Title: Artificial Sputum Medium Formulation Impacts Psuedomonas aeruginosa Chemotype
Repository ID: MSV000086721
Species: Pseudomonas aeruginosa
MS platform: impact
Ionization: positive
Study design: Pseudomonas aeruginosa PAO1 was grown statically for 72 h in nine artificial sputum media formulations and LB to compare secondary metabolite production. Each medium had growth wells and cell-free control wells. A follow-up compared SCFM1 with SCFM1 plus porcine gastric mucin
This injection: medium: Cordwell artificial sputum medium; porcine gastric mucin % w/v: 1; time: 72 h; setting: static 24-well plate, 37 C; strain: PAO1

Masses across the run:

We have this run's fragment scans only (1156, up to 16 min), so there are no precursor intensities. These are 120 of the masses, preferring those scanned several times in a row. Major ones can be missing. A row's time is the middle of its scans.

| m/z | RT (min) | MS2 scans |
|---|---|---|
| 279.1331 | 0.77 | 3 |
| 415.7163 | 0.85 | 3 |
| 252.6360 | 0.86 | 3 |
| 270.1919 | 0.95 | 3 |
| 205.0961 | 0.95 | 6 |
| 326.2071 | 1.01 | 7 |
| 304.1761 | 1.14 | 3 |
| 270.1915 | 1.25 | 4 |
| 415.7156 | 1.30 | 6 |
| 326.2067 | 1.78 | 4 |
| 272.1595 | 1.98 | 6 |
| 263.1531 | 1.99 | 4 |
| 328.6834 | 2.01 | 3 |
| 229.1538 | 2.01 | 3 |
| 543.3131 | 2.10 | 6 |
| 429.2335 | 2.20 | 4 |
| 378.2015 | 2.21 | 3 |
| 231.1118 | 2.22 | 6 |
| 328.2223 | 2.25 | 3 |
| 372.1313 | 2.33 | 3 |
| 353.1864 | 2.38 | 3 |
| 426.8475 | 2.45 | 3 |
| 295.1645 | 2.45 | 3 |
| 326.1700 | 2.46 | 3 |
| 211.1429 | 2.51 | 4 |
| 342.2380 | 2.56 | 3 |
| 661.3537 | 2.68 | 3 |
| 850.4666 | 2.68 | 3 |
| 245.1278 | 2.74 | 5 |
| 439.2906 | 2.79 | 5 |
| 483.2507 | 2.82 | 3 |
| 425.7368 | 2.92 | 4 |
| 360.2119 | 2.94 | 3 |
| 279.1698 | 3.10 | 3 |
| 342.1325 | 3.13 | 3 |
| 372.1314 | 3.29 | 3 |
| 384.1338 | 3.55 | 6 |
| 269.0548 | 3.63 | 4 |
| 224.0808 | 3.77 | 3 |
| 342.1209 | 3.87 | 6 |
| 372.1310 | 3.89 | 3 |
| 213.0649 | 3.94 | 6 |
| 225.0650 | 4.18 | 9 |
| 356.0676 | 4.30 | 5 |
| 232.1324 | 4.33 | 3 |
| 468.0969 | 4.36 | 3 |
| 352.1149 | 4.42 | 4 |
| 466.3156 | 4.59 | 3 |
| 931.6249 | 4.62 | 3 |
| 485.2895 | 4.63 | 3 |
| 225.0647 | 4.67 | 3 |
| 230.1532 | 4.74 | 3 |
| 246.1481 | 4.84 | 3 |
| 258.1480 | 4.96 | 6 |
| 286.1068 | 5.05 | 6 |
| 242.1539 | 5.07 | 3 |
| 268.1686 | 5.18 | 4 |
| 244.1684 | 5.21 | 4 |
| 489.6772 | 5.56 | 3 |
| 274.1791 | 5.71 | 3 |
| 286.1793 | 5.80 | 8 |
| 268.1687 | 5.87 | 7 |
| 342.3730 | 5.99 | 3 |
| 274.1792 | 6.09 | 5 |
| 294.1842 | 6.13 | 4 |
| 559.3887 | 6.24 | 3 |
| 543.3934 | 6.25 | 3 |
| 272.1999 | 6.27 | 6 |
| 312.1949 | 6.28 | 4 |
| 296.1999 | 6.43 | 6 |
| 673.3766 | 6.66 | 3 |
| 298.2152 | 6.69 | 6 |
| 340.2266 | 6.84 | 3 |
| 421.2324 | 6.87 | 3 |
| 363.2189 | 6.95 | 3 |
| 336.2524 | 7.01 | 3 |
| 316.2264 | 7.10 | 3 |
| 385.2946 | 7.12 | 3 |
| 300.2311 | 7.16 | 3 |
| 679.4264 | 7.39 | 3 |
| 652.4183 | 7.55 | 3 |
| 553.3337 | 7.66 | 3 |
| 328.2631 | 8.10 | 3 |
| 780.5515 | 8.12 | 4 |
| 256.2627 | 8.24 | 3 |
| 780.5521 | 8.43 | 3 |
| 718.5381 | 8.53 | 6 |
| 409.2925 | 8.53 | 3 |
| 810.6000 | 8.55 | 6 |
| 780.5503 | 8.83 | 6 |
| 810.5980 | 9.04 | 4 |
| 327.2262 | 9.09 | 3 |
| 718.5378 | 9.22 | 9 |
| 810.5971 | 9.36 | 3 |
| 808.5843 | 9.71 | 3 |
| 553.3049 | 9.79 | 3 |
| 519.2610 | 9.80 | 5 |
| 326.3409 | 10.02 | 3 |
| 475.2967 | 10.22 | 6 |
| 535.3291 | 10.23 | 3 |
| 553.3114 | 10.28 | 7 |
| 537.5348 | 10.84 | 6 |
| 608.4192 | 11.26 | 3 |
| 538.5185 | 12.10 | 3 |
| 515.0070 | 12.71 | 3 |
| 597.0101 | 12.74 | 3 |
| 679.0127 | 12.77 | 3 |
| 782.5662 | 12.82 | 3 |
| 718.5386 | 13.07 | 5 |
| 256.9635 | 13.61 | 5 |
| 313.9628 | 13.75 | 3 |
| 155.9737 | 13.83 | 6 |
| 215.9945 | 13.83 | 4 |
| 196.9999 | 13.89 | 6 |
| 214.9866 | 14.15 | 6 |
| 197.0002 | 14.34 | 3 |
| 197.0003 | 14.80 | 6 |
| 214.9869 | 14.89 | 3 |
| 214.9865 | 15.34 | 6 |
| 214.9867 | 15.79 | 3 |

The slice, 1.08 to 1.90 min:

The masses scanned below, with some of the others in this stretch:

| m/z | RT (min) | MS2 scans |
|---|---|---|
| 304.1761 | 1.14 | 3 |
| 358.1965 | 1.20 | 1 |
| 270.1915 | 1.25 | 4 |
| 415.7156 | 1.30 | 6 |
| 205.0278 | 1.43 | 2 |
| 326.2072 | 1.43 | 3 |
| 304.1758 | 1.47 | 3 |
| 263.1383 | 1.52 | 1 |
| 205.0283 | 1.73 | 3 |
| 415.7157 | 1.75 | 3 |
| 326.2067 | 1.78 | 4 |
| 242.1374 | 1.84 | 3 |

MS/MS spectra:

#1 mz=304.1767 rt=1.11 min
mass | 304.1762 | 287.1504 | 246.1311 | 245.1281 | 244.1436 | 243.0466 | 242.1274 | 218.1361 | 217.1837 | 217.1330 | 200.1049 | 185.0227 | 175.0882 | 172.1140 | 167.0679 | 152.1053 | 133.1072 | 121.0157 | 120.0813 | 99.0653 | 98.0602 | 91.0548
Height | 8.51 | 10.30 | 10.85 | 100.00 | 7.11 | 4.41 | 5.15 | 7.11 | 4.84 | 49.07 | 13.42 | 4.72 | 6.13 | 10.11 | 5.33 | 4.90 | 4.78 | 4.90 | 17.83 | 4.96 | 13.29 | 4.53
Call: [M+H]+ of C15H21N5O2; probably N=C(N)NCCCC1NC(=O)C(Cc2ccccc2)NC1=O or a near isomer. Estimated probability 0.76.
Peaks: 91.0548 = C7H7+; 98.0602 = C5H8NO+; 120.0813 = C8H10N+; 133.1072 = C4H13N4O+; 217.1330 = C13H17N2O+; 242.1274 = C14H16N3O+; 244.1436 = C14H18N3O+; 245.1281 = C14H17N2O2+; 287.1504 = C15H19N4O2+; 304.1762 = precursor

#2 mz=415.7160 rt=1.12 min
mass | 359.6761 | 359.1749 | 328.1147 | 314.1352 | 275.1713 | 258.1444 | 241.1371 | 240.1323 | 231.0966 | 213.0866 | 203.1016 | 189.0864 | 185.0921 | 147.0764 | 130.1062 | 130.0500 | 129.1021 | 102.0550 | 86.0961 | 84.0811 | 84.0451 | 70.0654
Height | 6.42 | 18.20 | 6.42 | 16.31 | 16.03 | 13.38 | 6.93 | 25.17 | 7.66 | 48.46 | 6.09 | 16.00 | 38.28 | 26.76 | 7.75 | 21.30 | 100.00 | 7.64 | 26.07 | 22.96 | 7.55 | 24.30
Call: By mass alone: 130.0500 C5H8NO3+, 102.0550 C4H8NO2+, 86.0961 C5H12N+, 84.0811 C5H10N+, 84.0451 C4H6NO+, 70.0654 C4H8N+.

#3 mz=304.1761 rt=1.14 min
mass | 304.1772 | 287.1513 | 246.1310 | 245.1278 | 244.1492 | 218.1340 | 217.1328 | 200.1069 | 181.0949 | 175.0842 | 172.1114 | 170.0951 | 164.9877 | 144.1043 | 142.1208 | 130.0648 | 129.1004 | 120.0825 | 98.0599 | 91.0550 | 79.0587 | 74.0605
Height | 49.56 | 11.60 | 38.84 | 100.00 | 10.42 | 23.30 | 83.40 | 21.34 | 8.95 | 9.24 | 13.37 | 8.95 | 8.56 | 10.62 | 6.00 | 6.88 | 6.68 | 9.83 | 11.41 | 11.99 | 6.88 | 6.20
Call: [M+H]+ of C15H21N5O2; probably N=C(N)NCCCC1NC(=O)C(Cc2ccccc2)NC1=O or a near isomer. Estimated probability 0.76.
Peaks: 74.0605 = C3H8NO+; 91.0550 = C7H7+; 98.0599 = C5H8NO+; 130.0648 = C9H8N+; 170.0951 = C12H12N+; 172.1114 = C12H14N+; 200.1069 = C13H14NO+; 217.1328 = C13H17N2O+; 245.1278 = C14H17N2O2+; 304.1772 = precursor

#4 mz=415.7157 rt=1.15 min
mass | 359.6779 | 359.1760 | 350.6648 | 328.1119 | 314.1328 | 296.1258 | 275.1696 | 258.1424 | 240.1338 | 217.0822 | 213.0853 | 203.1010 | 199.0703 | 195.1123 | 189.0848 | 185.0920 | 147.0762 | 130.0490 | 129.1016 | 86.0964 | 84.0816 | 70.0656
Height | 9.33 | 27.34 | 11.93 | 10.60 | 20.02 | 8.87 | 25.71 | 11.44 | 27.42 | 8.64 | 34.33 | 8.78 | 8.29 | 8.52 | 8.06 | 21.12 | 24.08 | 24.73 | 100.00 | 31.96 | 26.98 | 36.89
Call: By mass alone: 130.0490 C5H8NO3+, 86.0964 C5H12N+, 84.0816 C5H10N+, 70.0656 C4H8N+.

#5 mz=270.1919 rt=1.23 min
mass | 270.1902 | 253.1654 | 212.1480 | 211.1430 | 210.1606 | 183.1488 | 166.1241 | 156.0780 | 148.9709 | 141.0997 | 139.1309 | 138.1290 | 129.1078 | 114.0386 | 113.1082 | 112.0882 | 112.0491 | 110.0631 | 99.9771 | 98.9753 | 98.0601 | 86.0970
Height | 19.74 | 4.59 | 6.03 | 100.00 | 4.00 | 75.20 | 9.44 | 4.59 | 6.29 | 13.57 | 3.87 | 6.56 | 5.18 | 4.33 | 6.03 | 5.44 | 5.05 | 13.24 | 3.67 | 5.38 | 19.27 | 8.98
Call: [M+H]+ of C12H23N5O2; a weak lead is cyclo(L-Leu-Arg), CC(C)CC1NC(=O)C(CCCNC(=N)N)NC1=O or something close to it. Estimated probability 0.59.
Peaks: 86.0970 = C5H12N+; 98.0601 = C5H8NO+; 112.0491 = C4H6N3O+; 183.1488 = C10H19N2O+; 210.1606 = C11H20N3O+; 211.1430 = C11H19N2O2+; 253.1654 = C12H21N4O2+; 270.1902 = precursor

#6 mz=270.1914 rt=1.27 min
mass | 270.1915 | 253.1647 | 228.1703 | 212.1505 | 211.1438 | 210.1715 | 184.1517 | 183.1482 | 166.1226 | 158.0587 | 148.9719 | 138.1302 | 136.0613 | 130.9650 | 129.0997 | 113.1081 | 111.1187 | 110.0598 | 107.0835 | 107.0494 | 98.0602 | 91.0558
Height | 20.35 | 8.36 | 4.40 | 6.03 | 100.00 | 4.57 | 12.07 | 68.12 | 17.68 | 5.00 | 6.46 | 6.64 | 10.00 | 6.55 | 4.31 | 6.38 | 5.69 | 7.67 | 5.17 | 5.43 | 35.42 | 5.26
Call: [M+H]+ of C12H23N5O2; a weak lead is cyclo(L-Leu-Arg), CC(C)CC1NC(=O)C(CCCNC(=N)N)NC1=O or something close to it. Estimated probability 0.51.
Candidates for C12H23N5O2 [M+H]+, with the chance of each: cyclo(L-Leu-Arg), CC(C)CC1NC(=O)C(CCCNC(=N)N)NC1=O, p=43%; CCC(C)C1NC(=O)C(CCCNC(=N)N)NC1=O (in silico), p=6%; none of these, p=51%
Peaks: 98.0602 = C5H8NO+; 107.0494 = C7H7O+; 110.0598 = C6H8NO+; 113.1081 = C6H13N2+; 136.0613 = C5H6N5+; 166.1226 = C10H16NO+; 183.1482 = C10H19N2O+; 211.1438 = C11H19N2O2+; 212.1505 = C9H18N5O+; 228.1703 = C11H22N3O2+; 253.1647 = C12H21N4O2+; 270.1915 = precursor

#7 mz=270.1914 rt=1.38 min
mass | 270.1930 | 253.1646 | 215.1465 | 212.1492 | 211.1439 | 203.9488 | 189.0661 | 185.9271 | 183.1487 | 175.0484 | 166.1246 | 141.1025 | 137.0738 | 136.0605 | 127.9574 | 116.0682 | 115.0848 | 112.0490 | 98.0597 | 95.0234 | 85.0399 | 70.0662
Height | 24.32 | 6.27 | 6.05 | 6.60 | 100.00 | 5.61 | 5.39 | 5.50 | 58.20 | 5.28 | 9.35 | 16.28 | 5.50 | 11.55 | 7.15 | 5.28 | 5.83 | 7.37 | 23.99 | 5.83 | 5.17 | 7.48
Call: Likely formula C12H23N5O2 ([M+H]+, ion C12H24N5O2+). Estimated probability 0.74. Likely class: Carboxylic acids and derivatives.
Candidates for C12H23N5O2 [M+H]+, with the chance of each: cyclo(L-Leu-Arg), CC(C)CC1NC(=O)C(CCCNC(=N)N)NC1=O, p=39%; CCC(C)C1NC(=O)C(CCCNC(=N)N)NC1=O (in silico), p=5%; none of these, p=56%
Peaks: 85.0399 = C3H5N2O+; 95.0234 = C4H3N2O+; 98.0597 = C5H8NO+; 112.0490 = C4H6N3O+; 136.0605 = C5H6N5+; 141.1025 = C7H13N2O+; 183.1487 = C10H19N2O+; 211.1439 = C11H19N2O2+; 253.1646 = C12H21N4O2+; 270.1930 = precursor

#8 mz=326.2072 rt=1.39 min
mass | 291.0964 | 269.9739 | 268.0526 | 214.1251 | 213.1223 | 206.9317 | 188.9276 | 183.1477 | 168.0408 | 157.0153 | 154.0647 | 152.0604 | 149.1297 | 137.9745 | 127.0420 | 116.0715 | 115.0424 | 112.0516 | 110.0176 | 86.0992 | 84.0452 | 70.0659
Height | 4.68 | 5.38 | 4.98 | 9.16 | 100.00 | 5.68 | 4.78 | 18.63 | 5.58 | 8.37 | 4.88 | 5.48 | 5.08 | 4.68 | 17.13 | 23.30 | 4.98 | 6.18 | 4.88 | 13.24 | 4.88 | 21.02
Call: Likely formula C16H27N3O4 ([M+H]+, ion C16H28N3O4+). Estimated probability 0.80.
Candidates for C16H27N3O4 [M+H]+, with the chance of each: Ile-Pro-Pro, CCC(C)C(N)C(=O)N1CCCC1C(=O)N1CCCC1C(=O)O, p=35%; Leu-Pro-Pro, CC(C)CC(N)C(=O)N1CCCC1C(=O)N1CCCC1C(=O)O, p=31%; none of these, p=34%
Peaks: 70.0659 = C4H8N+; 84.0452 = C4H6NO+; 127.0420 = C9H5N+•; 154.0647 = C11H8N+; 183.1477 = C10H19N2O+; 213.1223 = C10H17N2O3+

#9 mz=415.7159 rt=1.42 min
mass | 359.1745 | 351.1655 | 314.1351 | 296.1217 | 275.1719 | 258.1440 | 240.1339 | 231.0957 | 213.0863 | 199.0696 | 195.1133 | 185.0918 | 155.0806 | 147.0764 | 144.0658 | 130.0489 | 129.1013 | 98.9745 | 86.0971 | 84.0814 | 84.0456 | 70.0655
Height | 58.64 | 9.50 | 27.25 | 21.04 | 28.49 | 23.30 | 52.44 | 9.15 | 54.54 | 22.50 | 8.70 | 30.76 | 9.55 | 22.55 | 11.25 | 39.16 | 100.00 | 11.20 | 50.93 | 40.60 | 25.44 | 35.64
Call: By mass alone: 130.0489 C5H8NO3+, 86.0971 C5H12N+, 84.0814 C5H10N+, 70.0655 C4H8N+.

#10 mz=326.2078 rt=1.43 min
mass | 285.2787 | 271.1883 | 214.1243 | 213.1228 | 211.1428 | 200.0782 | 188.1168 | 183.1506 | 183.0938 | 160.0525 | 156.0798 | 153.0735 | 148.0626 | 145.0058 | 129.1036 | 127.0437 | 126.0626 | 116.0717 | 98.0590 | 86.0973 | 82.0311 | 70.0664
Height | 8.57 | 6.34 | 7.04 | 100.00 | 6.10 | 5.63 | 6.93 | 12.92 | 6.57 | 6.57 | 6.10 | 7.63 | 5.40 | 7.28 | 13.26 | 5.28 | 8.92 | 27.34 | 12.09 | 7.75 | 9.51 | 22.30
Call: Tentative composition C16H28N3O4+. Estimated probability 0.58.
Candidates for C16H27N3O4 [M+H]+, with the chance of each: Ile-Pro-Pro, CCC(C)C(N)C(=O)N1CCCC1C(=O)N1CCCC1C(=O)O, p=35%; Leu-Pro-Pro, CC(C)CC(N)C(=O)N1CCCC1C(=O)N1CCCC1C(=O)O, p=16%; none of these, p=49%
Peaks: 86.0973 = C5H12N+; 98.0590 = C5H8NO+; 156.0798 = C11H10N+; 211.1428 = C11H19N2O2+; 213.1228 = C10H17N2O3+; 271.1883 = C15H27O4+

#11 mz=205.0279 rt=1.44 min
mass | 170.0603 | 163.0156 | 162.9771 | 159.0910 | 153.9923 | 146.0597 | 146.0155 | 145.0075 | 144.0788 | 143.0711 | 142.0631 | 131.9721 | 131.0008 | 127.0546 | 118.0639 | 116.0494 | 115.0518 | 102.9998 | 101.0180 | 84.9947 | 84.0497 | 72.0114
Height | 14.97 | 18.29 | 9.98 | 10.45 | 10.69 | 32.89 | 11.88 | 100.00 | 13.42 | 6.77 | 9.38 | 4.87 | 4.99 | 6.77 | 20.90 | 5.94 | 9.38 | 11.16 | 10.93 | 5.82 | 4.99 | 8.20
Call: Probably not a sample metabolite as such: calcium adduct ion, CaC8H9N2O2+. Estimated probability 0.53.

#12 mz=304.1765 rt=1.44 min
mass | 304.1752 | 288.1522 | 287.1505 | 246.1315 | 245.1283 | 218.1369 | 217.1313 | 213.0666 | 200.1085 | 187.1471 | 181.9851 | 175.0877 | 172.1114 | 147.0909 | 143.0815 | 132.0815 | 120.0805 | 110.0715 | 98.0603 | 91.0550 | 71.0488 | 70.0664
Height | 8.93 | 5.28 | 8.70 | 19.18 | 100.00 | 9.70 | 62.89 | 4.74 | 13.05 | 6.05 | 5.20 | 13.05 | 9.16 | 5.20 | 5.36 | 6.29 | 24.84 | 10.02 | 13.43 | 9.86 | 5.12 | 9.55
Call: [M+H]+ of C15H21N5O2; probably N=C(N)NCCCC1NC(=O)C(Cc2ccccc2)NC1=O or a near isomer. Estimated probability 0.76.
Peaks: 71.0488 = C4H7O+; 91.0550 = C7H7+; 98.0603 = C5H8NO+; 110.0715 = C5H8N3+; 120.0805 = C8H10N+; 143.0815 = C6H11N2O2+; 147.0909 = C9H11N2+; 172.1114 = C12H14N+; 245.1283 = C14H17N2O2+; 287.1505 = C15H19N4O2+; 304.1752 = precursor

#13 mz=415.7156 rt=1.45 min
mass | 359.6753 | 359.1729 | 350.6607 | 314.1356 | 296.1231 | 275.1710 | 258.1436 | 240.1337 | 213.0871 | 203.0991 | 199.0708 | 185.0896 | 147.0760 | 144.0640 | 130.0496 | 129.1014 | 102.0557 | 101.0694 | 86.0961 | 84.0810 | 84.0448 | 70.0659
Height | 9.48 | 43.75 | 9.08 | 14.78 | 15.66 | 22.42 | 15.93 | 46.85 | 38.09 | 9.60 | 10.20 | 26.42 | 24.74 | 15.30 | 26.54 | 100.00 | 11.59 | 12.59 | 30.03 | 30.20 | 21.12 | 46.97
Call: By mass alone: 130.0496 C5H8NO3+, 102.0557 C4H8NO2+, 101.0694 C4H9N2O+, 86.0961 C5H12N+, 84.0810 C5H10N+, 84.0448 C4H6NO+, 70.0659 C4H8N+.

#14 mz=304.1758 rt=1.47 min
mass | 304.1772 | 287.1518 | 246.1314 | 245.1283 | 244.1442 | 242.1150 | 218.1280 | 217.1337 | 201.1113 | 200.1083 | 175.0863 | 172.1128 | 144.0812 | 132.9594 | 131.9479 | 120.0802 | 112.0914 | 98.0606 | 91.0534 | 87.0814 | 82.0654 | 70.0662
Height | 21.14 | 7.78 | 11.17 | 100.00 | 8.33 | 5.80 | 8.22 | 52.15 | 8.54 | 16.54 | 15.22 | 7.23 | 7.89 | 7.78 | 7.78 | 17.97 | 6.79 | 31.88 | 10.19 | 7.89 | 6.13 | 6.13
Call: [M+H]+ of C15H21N5O2; probably N=C(N)NCCCC1NC(=O)C(Cc2ccccc2)NC1=O or a near isomer. Estimated probability 0.76.
Peaks: 82.0654 = C5H8N+; 91.0534 = C7H7+; 98.0606 = C5H8NO+; 120.0802 = C8H10N+; 144.0812 = C10H10N+; 175.0863 = C10H11N2O+; 201.1113 = C11H13N4+; 217.1337 = C13H17N2O+; 218.1280 = C12H16N3O+; 244.1442 = C14H18N3O+; 245.1283 = C14H17N2O2+; 304.1772 = precursor

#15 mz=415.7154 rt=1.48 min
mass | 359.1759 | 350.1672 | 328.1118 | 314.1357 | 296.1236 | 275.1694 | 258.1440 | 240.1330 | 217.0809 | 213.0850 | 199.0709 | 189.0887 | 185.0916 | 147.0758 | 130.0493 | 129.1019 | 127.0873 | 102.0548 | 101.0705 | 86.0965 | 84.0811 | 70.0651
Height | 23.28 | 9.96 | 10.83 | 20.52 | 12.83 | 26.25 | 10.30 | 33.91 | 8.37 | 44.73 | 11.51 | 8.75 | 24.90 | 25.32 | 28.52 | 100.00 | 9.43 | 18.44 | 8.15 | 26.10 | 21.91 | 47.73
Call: By mass alone: 130.0493 C5H8NO3+, 127.0873 C6H11N2O+, 102.0548 C4H8NO2+, 101.0705 C4H9N2O+, 86.0965 C5H12N+, 84.0811 C5H10N+, 70.0651 C4H8N+.

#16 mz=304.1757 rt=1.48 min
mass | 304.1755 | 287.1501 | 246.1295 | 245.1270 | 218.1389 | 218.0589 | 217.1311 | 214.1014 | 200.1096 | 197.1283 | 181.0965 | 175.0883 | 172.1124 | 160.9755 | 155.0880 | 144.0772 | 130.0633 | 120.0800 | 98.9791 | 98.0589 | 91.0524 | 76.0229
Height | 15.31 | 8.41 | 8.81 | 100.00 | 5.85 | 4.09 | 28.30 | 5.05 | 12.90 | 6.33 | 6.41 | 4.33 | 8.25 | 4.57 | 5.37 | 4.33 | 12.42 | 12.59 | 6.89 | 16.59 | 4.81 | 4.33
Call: [M+H]+ of C15H21N5O2; probably N=C(N)NCCCC1NC(=O)C(Cc2ccccc2)NC1=O or a near isomer. Estimated probability 0.72. Likely class: Carboxylic acids and derivatives.
Peaks: 98.0589 = C5H8NO+; 120.0800 = C8H10N+; 130.0633 = C9H8N+; 144.0772 = C5H10N3O2+; 172.1124 = C12H14N+; 181.0965 = C9H13N2O2+; 197.1283 = C10H17N2O2+; 218.1389 = C11H16N5+; 245.1270 = C14H17N2O2+; 287.1501 = C15H19N4O2+; 304.1755 = precursor

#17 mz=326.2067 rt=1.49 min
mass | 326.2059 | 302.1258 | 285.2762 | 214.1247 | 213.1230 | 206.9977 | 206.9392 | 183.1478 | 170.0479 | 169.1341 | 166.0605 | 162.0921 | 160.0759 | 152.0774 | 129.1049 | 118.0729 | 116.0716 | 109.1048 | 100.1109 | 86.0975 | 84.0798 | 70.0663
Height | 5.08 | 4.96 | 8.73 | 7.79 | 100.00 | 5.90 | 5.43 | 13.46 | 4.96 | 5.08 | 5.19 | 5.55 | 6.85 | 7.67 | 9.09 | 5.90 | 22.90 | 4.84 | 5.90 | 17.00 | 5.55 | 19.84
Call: [M+H]+ of C16H27N3O4; a weak lead is Ile-Pro-Pro, CCC(C)C(N)C(=O)N1CCCC1C(=O)N1CCCC1C(=O)O or something close to it. Estimated probability 0.51.
Candidates for C16H27N3O4 [M+H]+, with the chance of each: Ile-Pro-Pro, CCC(C)C(N)C(=O)N1CCCC1C(=O)N1CCCC1C(=O)O, p=34%; Leu-Pro-Pro, CC(C)CC(N)C(=O)N1CCCC1C(=O)N1CCCC1C(=O)O, p=30%; none of these, p=36%
Peaks: 84.0798 = C5H10N+; 100.1109 = C6H14N+; 160.0759 = C10H10NO+; 166.0605 = C7H8N3O2+; 169.1341 = C9H17N2O+; 183.1478 = C10H19N2O+; 213.1230 = C10H17N2O3+; 326.2059 = precursor

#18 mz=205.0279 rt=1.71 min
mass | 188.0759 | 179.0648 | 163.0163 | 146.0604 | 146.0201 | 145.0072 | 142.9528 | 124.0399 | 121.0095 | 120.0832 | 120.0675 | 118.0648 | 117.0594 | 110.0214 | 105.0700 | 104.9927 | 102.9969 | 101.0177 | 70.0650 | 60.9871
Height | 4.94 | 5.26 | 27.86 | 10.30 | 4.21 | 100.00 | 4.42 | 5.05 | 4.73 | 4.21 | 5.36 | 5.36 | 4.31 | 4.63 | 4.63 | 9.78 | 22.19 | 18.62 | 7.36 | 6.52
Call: Tentative composition C14H5O2+. Possibly formed in the source.

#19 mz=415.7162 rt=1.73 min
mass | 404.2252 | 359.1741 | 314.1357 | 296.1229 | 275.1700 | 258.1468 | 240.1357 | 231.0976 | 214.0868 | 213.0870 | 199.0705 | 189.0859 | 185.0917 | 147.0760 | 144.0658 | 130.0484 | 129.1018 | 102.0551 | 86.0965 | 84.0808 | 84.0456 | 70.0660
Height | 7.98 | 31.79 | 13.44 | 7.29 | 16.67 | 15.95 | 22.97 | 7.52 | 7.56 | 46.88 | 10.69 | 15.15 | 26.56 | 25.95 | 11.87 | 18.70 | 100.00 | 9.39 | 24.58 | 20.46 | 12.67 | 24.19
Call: By mass alone: 102.0551 C4H8NO2+, 86.0965 C5H12N+, 84.0808 C5H10N+, 70.0660 C4H8N+.

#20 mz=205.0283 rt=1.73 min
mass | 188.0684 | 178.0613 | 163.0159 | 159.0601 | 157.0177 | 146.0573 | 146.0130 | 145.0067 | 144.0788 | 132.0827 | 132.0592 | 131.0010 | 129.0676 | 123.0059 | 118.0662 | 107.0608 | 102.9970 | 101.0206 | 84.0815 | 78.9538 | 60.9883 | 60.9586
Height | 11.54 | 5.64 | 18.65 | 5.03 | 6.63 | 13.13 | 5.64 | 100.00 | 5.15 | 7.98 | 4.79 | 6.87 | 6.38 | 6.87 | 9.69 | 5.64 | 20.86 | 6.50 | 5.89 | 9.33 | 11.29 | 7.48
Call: Tentative composition C14H5O2+. Possibly formed in the source.

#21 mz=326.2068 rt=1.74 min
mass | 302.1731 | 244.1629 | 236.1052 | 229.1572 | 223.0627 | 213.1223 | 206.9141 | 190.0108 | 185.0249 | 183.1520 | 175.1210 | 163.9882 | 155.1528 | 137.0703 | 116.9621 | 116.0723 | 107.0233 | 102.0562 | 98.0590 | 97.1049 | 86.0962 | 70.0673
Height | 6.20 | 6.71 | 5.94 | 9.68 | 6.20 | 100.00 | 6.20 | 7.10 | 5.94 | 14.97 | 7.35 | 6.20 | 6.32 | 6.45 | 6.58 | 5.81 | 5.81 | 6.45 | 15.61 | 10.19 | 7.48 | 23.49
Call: Likely formula C16H27N3O4 ([M+H]+, ion C16H28N3O4+). Estimated probability 0.82.
Candidates for C16H27N3O4 [M+H]+, with the chance of each: Ile-Pro-Pro, CCC(C)C(N)C(=O)N1CCCC1C(=O)N1CCCC1C(=O)O, p=32%; Leu-Pro-Pro, CC(C)CC(N)C(=O)N1CCCC1C(=O)N1CCCC1C(=O)O, p=30%; none of these, p=38%
Peaks: 86.0962 = C5H12N+; 98.0590 = C5H8NO+; 107.0233 = C5H3N2O+; 137.0703 = C7H9N2O+; 155.1528 = C9H19N2+; 175.1210 = C11H15N2+; 213.1223 = C10H17N2O3+; 244.1629 = C11H22N3O3+

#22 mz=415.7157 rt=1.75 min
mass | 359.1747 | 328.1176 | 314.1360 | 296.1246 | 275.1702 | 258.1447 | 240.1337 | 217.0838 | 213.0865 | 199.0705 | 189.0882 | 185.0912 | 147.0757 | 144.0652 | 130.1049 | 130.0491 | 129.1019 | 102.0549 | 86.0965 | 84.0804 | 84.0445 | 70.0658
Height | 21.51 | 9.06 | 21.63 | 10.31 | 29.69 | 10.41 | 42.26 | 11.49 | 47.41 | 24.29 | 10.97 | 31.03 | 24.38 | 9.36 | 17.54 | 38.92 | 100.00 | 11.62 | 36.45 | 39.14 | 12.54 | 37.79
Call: By mass alone: 144.0652 C6H10NO3+, 130.0491 C5H8NO3+, 102.0549 C4H8NO2+, 86.0965 C5H12N+, 84.0804 C5H10N+, 84.0445 C4H6NO+, 70.0658 C4H8N+.

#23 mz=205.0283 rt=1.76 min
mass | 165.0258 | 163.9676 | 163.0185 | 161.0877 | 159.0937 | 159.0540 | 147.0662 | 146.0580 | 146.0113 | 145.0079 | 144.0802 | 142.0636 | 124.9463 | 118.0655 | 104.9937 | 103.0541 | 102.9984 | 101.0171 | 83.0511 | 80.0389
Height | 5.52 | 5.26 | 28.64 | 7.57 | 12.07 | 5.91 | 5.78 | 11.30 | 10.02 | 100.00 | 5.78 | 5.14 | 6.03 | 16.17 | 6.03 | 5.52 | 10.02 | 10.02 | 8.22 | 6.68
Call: Tentative composition C14H5O2+. Possibly formed in the source.

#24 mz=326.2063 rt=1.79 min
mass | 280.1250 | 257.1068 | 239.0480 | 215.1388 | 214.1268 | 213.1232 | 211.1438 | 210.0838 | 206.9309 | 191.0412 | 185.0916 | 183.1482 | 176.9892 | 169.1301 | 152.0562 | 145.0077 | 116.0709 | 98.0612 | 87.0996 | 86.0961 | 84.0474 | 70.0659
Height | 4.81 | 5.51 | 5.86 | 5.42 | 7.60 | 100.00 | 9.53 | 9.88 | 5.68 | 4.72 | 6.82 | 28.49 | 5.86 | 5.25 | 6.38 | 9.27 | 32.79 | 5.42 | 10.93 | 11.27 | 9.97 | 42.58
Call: [M+H]+ of C16H27N3O4; a weak lead is Ile-Pro-Pro, CCC(C)C(N)C(=O)N1CCCC1C(=O)N1CCCC1C(=O)O or something close to it. Estimated probability 0.51. Likely class: Polypeptides.
Candidates for C16H27N3O4 [M+H]+, with the chance of each: Ile-Pro-Pro, CCC(C)C(N)C(=O)N1CCCC1C(=O)N1CCCC1C(=O)O, p=33%; Leu-Pro-Pro, CC(C)CC(N)C(=O)N1CCCC1C(=O)N1CCCC1C(=O)O, p=30%; none of these, p=37%
Peaks: 70.0659 = C4H8N+; 86.0961 = C5H12N+; 116.0709 = C5H10NO2+; 183.1482 = C10H19N2O+; 185.0916 = C8H13N2O3+; 211.1438 = C11H19N2O2+; 213.1232 = C10H17N2O3+; 215.1388 = C10H19N2O3+

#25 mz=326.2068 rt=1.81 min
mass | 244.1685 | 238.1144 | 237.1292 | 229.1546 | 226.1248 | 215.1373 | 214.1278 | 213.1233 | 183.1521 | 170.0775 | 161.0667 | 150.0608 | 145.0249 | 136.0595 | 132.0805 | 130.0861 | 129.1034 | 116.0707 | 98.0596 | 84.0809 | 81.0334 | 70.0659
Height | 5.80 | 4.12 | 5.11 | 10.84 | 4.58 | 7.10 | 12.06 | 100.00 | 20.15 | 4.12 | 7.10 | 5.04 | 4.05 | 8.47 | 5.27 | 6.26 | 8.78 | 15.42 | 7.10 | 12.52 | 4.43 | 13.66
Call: Tentative composition C16H28N3O4+. Estimated probability 0.63.
Candidates for C16H27N3O4 [M+H]+, with the chance of each: Ile-Pro-Pro, CCC(C)C(N)C(=O)N1CCCC1C(=O)N1CCCC1C(=O)O, p=35%; Leu-Pro-Pro, CC(C)CC(N)C(=O)N1CCCC1C(=O)N1CCCC1C(=O)O, p=20%; none of these, p=45%
Peaks: 70.0659 = C4H8N+; 81.0334 = C5H5O+; 84.0809 = C5H10N+; 98.0596 = C5H8NO+; 116.0707 = C5H10NO2+; 130.0861 = C6H12NO2+; 132.0805 = C9H10N+; 136.0595 = C4H10NO4+; 145.0249 = C4H5N2O4+; 213.1233 = C10H17N2O3+; 215.1373 = C10H19N2O3+; 229.1546 = C11H21N2O3+

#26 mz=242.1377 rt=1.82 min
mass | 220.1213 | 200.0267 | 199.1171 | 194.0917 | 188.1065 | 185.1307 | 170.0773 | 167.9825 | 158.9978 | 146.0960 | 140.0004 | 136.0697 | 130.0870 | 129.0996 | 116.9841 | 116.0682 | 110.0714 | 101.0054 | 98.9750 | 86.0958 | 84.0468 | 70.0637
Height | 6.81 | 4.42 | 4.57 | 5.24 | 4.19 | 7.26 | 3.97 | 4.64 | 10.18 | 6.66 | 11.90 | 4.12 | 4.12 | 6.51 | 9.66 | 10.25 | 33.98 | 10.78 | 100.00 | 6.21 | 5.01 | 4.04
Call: By mass alone: 86.0958 C5H12N+.

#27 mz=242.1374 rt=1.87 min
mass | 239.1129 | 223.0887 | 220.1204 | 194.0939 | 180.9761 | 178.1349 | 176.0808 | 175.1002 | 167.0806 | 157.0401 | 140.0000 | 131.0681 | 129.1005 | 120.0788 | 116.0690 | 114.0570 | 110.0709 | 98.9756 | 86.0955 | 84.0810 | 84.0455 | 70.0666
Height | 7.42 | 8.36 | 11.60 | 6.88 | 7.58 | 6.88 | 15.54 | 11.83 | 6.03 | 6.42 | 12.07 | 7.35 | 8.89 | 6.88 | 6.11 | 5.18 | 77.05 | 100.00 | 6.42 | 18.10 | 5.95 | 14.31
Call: By mass alone: 116.0690 C5H10NO2+, 86.0955 C5H12N+, 84.0810 C5H10N+.

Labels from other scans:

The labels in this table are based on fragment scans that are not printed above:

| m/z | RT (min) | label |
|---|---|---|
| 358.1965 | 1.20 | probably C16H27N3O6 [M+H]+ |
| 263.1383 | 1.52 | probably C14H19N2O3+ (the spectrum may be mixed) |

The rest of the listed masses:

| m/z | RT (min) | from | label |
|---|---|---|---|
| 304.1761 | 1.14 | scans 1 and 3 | likely N=C(N)NCCCC1NC(=O)C(Cc2ccccc2)NC1=O or an isomer, C15H21N5O2 [M+H]+ |
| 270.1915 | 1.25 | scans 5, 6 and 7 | tentatively cyclo(L-Leu-Arg) or an isomer, C12H23N5O2 [M+H]+ |
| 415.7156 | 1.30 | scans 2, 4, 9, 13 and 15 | unknown |
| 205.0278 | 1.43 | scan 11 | probably a calcium adduct ion |
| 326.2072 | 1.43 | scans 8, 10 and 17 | tentatively Ile-Pro-Pro or an isomer, C16H27N3O4 [M+H]+ |
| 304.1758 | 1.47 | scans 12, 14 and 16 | likely N=C(N)NCCCC1NC(=O)C(Cc2ccccc2)NC1=O or an isomer, C15H21N5O2 [M+H]+ |
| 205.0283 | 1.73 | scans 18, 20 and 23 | tentatively C14H5O2+ |
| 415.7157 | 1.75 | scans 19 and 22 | unknown |
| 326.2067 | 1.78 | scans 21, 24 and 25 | tentatively Ile-Pro-Pro or an isomer, C16H27N3O4 [M+H]+ |
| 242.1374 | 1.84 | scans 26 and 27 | unknown |